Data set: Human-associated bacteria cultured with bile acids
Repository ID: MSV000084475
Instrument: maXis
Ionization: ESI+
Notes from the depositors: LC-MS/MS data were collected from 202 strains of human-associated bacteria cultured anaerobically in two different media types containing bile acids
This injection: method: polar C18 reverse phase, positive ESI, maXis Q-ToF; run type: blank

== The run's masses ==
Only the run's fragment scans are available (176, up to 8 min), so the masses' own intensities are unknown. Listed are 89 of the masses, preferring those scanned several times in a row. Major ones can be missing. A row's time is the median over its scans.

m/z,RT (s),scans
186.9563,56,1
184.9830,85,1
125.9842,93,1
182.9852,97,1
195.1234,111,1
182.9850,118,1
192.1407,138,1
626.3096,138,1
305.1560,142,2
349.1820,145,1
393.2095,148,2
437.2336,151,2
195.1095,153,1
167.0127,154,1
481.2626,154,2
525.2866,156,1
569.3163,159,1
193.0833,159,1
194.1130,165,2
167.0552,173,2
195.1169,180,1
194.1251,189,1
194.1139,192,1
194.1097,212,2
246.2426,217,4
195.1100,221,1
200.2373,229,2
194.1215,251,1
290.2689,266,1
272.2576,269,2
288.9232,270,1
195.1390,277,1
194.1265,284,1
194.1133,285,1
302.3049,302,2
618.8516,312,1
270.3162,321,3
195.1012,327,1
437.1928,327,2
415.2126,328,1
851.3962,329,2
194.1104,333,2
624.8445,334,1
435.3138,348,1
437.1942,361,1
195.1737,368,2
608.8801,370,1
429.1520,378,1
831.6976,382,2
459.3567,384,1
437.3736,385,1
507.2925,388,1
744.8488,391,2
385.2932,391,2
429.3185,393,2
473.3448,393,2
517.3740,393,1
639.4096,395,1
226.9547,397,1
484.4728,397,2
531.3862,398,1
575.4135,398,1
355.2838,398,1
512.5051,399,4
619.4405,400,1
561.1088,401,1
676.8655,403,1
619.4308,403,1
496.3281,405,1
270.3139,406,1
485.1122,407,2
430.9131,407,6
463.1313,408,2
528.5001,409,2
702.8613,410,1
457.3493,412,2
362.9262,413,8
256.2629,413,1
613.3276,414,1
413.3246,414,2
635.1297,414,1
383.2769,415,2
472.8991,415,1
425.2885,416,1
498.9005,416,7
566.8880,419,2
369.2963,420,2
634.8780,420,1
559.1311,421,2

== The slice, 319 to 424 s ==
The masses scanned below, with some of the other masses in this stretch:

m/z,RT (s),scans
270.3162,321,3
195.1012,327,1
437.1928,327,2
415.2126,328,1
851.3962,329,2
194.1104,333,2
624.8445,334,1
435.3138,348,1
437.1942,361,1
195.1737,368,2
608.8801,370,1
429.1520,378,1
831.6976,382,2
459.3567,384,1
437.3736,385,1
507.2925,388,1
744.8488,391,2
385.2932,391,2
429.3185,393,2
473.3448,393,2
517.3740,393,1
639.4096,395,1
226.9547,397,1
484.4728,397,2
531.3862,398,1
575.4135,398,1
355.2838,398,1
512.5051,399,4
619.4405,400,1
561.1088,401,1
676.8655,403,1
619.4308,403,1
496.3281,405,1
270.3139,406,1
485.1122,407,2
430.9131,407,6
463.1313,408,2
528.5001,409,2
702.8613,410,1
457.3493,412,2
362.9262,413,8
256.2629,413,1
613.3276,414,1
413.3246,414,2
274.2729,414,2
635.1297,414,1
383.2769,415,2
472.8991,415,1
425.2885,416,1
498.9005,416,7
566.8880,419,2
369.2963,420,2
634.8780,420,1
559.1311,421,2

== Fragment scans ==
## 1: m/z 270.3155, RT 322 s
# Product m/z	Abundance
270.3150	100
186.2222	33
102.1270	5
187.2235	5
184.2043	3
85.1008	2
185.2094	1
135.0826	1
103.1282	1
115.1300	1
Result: Ion formula C18H40N+; adduct and structure open. This scan alone may not settle the call. (p = 0.97).
Assigned peaks:
- 85.1008 C6H13+ (loss of C12H27N)
- 102.1270 C6H16N+ (loss of C12H24)
- 186.2222 C12H28N+ (loss of C6H12)
- 270.3150 precursor

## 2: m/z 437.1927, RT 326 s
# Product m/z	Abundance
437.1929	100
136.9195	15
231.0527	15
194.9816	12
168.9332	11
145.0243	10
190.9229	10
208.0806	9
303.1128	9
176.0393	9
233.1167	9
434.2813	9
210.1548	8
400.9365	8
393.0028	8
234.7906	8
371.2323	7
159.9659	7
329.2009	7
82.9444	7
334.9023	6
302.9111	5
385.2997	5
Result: Ion formula probably C24H30NaO6+. This scan alone may not settle the call.

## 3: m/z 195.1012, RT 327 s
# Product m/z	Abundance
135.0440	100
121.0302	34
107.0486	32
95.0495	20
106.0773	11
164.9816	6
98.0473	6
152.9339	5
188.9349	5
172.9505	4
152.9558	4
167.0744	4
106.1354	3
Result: Ion formula probably C11H15O3+. (p = 0.77).
Assigned peaks:
- 95.0495 C6H7O+ (loss of C5H8O2)
- 106.0773 C8H10+•
- 107.0486 C7H7O+ (loss of C4H8O2)
- 135.0440 C8H7O2+ (loss of C3H8O)

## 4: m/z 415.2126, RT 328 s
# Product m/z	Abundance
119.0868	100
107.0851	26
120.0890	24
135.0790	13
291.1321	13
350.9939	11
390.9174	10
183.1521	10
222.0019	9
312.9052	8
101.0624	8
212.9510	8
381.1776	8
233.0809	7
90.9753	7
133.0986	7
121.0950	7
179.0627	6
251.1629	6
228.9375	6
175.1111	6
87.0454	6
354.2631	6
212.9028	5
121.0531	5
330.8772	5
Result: C24H31O6+; most likely C24H30O6 as [M+H]+. No structure assigned.

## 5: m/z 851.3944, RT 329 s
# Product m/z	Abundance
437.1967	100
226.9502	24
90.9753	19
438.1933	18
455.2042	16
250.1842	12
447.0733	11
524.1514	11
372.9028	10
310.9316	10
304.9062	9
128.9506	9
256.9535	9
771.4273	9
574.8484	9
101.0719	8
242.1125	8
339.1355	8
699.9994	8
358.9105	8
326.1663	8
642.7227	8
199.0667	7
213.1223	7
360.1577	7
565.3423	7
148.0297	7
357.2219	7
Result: Comes out with scan 4, and together they fit one molecule, C24H30O6, as [M+H]+ there and [2M+Na]+ here. So this ion is probably C48H60NaO12+.
Assigned peaks:
- 339.1355 C22H20NaO2+
- 357.2219 C26H29O+
- 438.1933 C31H27NaO+•
- 447.0733 C24H15O9+
- 565.3423 C40H46NaO+

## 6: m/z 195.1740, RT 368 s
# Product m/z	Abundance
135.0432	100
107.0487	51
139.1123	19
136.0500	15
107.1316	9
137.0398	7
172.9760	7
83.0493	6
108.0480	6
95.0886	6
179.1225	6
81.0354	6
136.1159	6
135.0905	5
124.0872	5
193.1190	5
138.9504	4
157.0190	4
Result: C13H23O+; most likely C13H22O as [M+H]+. No structure assigned. Some main peaks are unassigned, so the spectrum may be mixed.

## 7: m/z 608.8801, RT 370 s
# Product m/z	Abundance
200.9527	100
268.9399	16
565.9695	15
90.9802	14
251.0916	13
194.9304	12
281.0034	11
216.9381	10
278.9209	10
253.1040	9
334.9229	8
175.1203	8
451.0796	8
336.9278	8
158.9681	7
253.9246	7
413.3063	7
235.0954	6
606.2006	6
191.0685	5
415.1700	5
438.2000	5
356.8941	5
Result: Reads as inorganic or metal-containing ion. This scan alone may not settle the call. (p = 0.54)

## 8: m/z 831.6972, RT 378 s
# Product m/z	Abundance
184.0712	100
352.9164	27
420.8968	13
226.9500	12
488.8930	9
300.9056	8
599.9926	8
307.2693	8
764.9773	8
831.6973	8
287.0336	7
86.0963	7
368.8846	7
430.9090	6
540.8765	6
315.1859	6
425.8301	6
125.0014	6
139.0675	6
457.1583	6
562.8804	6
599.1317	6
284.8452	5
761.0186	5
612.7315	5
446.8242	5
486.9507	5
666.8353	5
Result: Ion formula probably C47H96N2O7P+.

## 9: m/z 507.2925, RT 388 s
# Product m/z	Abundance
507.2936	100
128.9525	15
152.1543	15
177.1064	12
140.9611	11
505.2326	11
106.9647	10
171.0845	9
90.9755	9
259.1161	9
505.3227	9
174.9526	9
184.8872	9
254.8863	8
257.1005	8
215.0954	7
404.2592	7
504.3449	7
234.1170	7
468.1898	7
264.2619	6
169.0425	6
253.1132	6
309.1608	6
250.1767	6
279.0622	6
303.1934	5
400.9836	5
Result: Ion formula probably C26H44NaO8+. This scan alone may not settle the call.

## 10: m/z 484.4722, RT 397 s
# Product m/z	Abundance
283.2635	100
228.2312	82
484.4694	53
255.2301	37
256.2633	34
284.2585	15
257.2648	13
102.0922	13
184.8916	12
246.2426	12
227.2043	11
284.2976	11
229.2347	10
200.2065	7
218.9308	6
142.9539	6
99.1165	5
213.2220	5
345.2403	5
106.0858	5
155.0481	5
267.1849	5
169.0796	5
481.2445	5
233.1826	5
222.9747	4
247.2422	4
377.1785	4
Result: Ion formula probably C30H62NO3+. (p = 0.68).
Assigned peaks:
- 99.1165 C7H15+
- 102.0922 C5H12NO+
- 106.0858 C4H12NO2+
- 213.2220 C14H29O+
- 228.2312 C14H30NO+
- 246.2426 C14H32NO2+
- 247.2422 C18H31+
- 256.2633 C16H34NO+
- 283.2635 C18H35O2+
- 284.2585 C17H34NO2+
- 484.4694 precursor

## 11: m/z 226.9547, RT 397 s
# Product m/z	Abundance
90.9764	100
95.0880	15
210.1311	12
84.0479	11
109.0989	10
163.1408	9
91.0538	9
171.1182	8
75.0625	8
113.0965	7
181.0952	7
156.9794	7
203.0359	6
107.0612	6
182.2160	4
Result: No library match. No formula scored well.

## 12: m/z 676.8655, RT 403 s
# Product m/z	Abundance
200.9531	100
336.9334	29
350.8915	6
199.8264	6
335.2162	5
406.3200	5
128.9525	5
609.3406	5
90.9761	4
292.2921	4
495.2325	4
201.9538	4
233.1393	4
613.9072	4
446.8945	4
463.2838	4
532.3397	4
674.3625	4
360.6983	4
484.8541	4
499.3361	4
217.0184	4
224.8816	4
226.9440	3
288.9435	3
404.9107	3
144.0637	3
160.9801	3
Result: Reads as inorganic or metal-containing ion. This scan alone may not settle the call. (p = 0.78)

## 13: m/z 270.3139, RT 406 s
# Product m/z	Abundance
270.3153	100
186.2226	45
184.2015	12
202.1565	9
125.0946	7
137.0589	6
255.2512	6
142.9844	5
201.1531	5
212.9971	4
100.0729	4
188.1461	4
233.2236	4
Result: Ion formula C18H40N+; adduct and structure open. This scan alone may not settle the call.

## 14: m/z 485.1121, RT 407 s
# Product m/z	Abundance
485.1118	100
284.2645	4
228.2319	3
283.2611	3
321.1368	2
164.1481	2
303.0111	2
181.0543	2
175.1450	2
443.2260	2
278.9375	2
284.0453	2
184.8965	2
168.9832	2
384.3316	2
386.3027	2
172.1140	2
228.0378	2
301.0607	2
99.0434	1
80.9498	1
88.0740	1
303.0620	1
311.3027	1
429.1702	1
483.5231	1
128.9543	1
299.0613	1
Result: Ion formula C23H21F3N2NaO3S+; adduct and structure open. This ion alone may not settle the call.

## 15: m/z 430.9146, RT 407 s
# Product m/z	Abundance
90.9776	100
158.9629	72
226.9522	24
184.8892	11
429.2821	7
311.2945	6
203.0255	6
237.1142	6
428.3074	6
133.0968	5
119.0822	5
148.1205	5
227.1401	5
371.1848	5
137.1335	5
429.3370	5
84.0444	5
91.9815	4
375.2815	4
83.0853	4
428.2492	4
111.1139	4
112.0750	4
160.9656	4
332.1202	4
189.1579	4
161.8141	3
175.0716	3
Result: Reads as salt cluster ion. (p = 0.80)

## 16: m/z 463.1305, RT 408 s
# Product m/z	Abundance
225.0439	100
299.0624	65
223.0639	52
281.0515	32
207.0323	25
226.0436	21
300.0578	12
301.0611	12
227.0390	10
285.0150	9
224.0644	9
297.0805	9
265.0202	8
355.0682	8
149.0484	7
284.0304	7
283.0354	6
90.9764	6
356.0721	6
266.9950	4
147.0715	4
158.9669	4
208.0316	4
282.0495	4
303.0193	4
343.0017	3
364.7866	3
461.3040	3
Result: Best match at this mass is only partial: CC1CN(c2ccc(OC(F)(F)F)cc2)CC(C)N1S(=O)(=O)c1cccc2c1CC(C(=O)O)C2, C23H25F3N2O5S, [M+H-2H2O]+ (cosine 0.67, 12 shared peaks). No formula scored well.

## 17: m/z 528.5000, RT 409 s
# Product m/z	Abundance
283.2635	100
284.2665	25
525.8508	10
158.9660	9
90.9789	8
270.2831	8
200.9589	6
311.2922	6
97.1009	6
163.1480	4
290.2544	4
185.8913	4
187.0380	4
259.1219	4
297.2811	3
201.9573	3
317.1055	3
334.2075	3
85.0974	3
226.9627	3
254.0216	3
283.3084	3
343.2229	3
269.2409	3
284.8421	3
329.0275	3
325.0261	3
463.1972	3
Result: Ion formula probably C32H66NO4+. This scan alone may not settle the call. (p = 0.86).
Chance of each structure for C32H62O4 [M+NH4]+:
- ethyl 12-dodecanoyloxyoctadecanoate, CCCCCCCCCCCC(=O)OC(CCCCCC)CCCCCCCCCCC(=O)OCC: 0.12
- 4-tetradecanoyloxybutyl tetradecanoate, CCCCCCCCCCCCCC(=O)OCCCCOC(=O)CCCCCCCCCCCCC: 0.10
- diundecan-6-yl decanedioate, CCCCCC(CCCCC)OC(=O)CCCCCCCCC(=O)OC(CCCCC)CCCCC: 0.06
- 3-tetradecanoyloxybutyl tetradecanoate, CCCCCCCCCCCCCC(=O)OCCC(C)OC(=O)CCCCCCCCCCCCC: 0.04
- 1-tridecanoyloxyhexyl tridecanoate, CCCCCCCCCCCCC(=O)OC(CCCCC)OC(=O)CCCCCCCCCCCC: 0.03
- other: 0.65
Assigned peaks:
- 97.1009 C7H13+
- 163.1480 C12H19+
- 283.2635 C18H35O2+

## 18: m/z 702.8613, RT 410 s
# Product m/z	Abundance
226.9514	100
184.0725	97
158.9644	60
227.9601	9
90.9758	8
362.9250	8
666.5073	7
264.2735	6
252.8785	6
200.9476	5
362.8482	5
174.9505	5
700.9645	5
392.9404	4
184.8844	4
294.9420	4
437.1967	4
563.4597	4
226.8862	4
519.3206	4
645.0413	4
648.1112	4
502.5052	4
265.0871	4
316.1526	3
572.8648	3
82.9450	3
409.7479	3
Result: Reads as salt cluster ion. This scan alone may not settle the call. (p = 0.75)

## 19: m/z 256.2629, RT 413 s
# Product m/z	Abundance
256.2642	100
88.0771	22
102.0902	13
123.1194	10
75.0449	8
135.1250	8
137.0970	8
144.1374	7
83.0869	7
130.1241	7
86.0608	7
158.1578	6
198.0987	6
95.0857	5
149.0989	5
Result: C16H34NO+; most likely C16H33NO as [M+H]+. No structure assigned.

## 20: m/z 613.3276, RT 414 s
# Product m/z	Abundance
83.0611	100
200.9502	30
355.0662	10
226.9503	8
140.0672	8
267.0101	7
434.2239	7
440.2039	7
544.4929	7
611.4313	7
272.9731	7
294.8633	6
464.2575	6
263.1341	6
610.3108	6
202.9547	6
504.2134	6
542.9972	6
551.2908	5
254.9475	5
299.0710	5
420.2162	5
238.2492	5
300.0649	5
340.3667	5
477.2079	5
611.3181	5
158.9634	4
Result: Ion formula probably C34H37N12+. This scan alone may not settle the call. (p = 0.76).
Assigned peaks:
- 83.0611 C4H7N2+
- 420.2162 C27H26N5+ (loss of C7H11N7)
- 440.2039 C22H22N11+ (loss of C12H15N)
- 464.2575 C28H30N7+ (loss of C6H7N5)

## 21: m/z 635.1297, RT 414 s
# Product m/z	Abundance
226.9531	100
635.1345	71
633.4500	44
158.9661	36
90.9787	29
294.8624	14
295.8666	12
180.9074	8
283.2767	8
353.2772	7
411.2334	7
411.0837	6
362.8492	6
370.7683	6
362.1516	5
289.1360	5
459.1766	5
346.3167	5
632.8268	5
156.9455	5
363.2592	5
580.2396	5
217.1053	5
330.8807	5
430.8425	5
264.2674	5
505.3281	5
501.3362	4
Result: Reads as inorganic or metal-containing ion. This scan alone may not settle the call. (p = 0.78)

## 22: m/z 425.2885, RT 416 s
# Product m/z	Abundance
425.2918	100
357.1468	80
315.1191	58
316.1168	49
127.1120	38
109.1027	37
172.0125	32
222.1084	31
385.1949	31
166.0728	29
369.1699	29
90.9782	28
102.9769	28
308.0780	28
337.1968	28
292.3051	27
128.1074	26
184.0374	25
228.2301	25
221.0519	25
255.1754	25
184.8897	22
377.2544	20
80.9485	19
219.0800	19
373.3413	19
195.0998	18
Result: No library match. No formula scored well. Fragments with one fitting formula: 128.1074 C7H14NO+, 127.1120 C8H15O+.

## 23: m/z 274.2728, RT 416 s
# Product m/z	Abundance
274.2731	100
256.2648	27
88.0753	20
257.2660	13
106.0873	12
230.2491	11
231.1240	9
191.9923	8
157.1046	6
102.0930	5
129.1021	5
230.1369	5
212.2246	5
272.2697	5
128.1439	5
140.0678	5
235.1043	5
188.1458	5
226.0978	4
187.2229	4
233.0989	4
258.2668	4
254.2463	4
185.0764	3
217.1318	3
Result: Ion formula C16H36NO2+; adduct and structure open. This scan alone may not settle the call.

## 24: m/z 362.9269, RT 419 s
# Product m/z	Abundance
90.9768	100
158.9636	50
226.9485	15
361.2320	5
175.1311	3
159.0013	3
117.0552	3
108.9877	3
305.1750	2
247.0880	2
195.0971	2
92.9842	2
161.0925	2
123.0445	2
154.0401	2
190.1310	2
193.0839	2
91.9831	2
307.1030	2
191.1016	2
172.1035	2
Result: Reads as salt cluster ion. (p = 0.80)

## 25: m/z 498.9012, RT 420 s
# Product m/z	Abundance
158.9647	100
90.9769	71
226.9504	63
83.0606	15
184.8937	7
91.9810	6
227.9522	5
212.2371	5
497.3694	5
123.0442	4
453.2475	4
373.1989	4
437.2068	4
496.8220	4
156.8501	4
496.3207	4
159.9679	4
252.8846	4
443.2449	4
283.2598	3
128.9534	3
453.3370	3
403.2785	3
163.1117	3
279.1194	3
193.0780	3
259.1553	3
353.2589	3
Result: Reads as salt cluster ion. (p = 0.80)

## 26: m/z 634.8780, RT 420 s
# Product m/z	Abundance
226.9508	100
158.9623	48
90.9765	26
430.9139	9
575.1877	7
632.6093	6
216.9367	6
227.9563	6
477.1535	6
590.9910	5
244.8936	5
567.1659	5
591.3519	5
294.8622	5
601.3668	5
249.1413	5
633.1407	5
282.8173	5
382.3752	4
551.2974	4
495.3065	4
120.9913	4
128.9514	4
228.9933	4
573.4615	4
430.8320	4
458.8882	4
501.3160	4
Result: Reads as salt cluster ion. This scan alone may not settle the call. (p = 0.78)

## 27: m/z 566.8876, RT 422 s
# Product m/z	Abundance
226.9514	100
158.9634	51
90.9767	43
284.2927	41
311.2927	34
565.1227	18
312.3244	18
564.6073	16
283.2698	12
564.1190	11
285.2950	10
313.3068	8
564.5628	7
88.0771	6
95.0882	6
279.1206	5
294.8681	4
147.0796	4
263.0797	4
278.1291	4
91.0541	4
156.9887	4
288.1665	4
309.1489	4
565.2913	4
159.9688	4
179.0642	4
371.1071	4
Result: Reads as salt cluster ion. This scan alone may not settle the call. (p = 0.80)

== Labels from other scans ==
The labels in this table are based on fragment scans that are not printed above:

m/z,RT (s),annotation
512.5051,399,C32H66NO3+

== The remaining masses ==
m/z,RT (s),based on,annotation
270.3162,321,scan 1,probably C18H40N+
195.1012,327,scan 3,tentatively C11H15O3+
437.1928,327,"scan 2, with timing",probably [M+Na]+ of the molecule that gives 415.2126 (C24H30O6)
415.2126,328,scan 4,probably C24H30O6 [M+H]+
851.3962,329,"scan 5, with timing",probably [2M+Na]+ of the molecule that gives 415.2126 (C24H30O6)
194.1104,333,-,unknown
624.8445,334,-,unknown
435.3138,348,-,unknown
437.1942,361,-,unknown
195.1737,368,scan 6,probably C13H22O [M+H]+ (the spectrum may be mixed)
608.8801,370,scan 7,probably an inorganic or metal-containing ion
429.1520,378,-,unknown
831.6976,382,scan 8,tentatively C47H96N2O7P+
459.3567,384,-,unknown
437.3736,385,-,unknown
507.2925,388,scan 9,tentatively C26H44NaO8+
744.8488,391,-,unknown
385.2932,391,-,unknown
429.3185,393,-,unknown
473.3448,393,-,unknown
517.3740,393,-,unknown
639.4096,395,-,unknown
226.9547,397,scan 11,unknown
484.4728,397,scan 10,tentatively C30H62NO3+
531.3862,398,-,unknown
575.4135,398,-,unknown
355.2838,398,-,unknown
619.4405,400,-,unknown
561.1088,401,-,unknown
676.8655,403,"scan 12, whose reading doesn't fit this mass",unknown
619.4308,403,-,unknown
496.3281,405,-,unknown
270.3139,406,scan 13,probably C18H40N+
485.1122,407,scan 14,probably C23H21F3N2NaO3S+
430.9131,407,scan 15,probably a salt cluster ion
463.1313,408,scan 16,unknown
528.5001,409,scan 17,tentatively C32H66NO4+
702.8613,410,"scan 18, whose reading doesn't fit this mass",unknown
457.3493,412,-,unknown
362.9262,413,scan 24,probably a salt cluster ion
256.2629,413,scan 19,probably C16H33NO [M+H]+
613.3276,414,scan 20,tentatively C34H37N12+
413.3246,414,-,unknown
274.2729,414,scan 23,probably C16H36NO2+
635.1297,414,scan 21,probably an inorganic or metal-containing ion
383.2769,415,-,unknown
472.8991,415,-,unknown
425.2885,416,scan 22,unknown
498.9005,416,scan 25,probably a salt cluster ion
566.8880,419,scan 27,probably a salt cluster ion
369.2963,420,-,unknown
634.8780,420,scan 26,probably a salt cluster ion
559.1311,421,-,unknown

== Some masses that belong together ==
- At 328 s, 3 masses probably come from one molecule, C24H30O6: 415.2126 [M+H]+, 437.1928 [M+Na]+ and 851.3962 [2M+Na]+.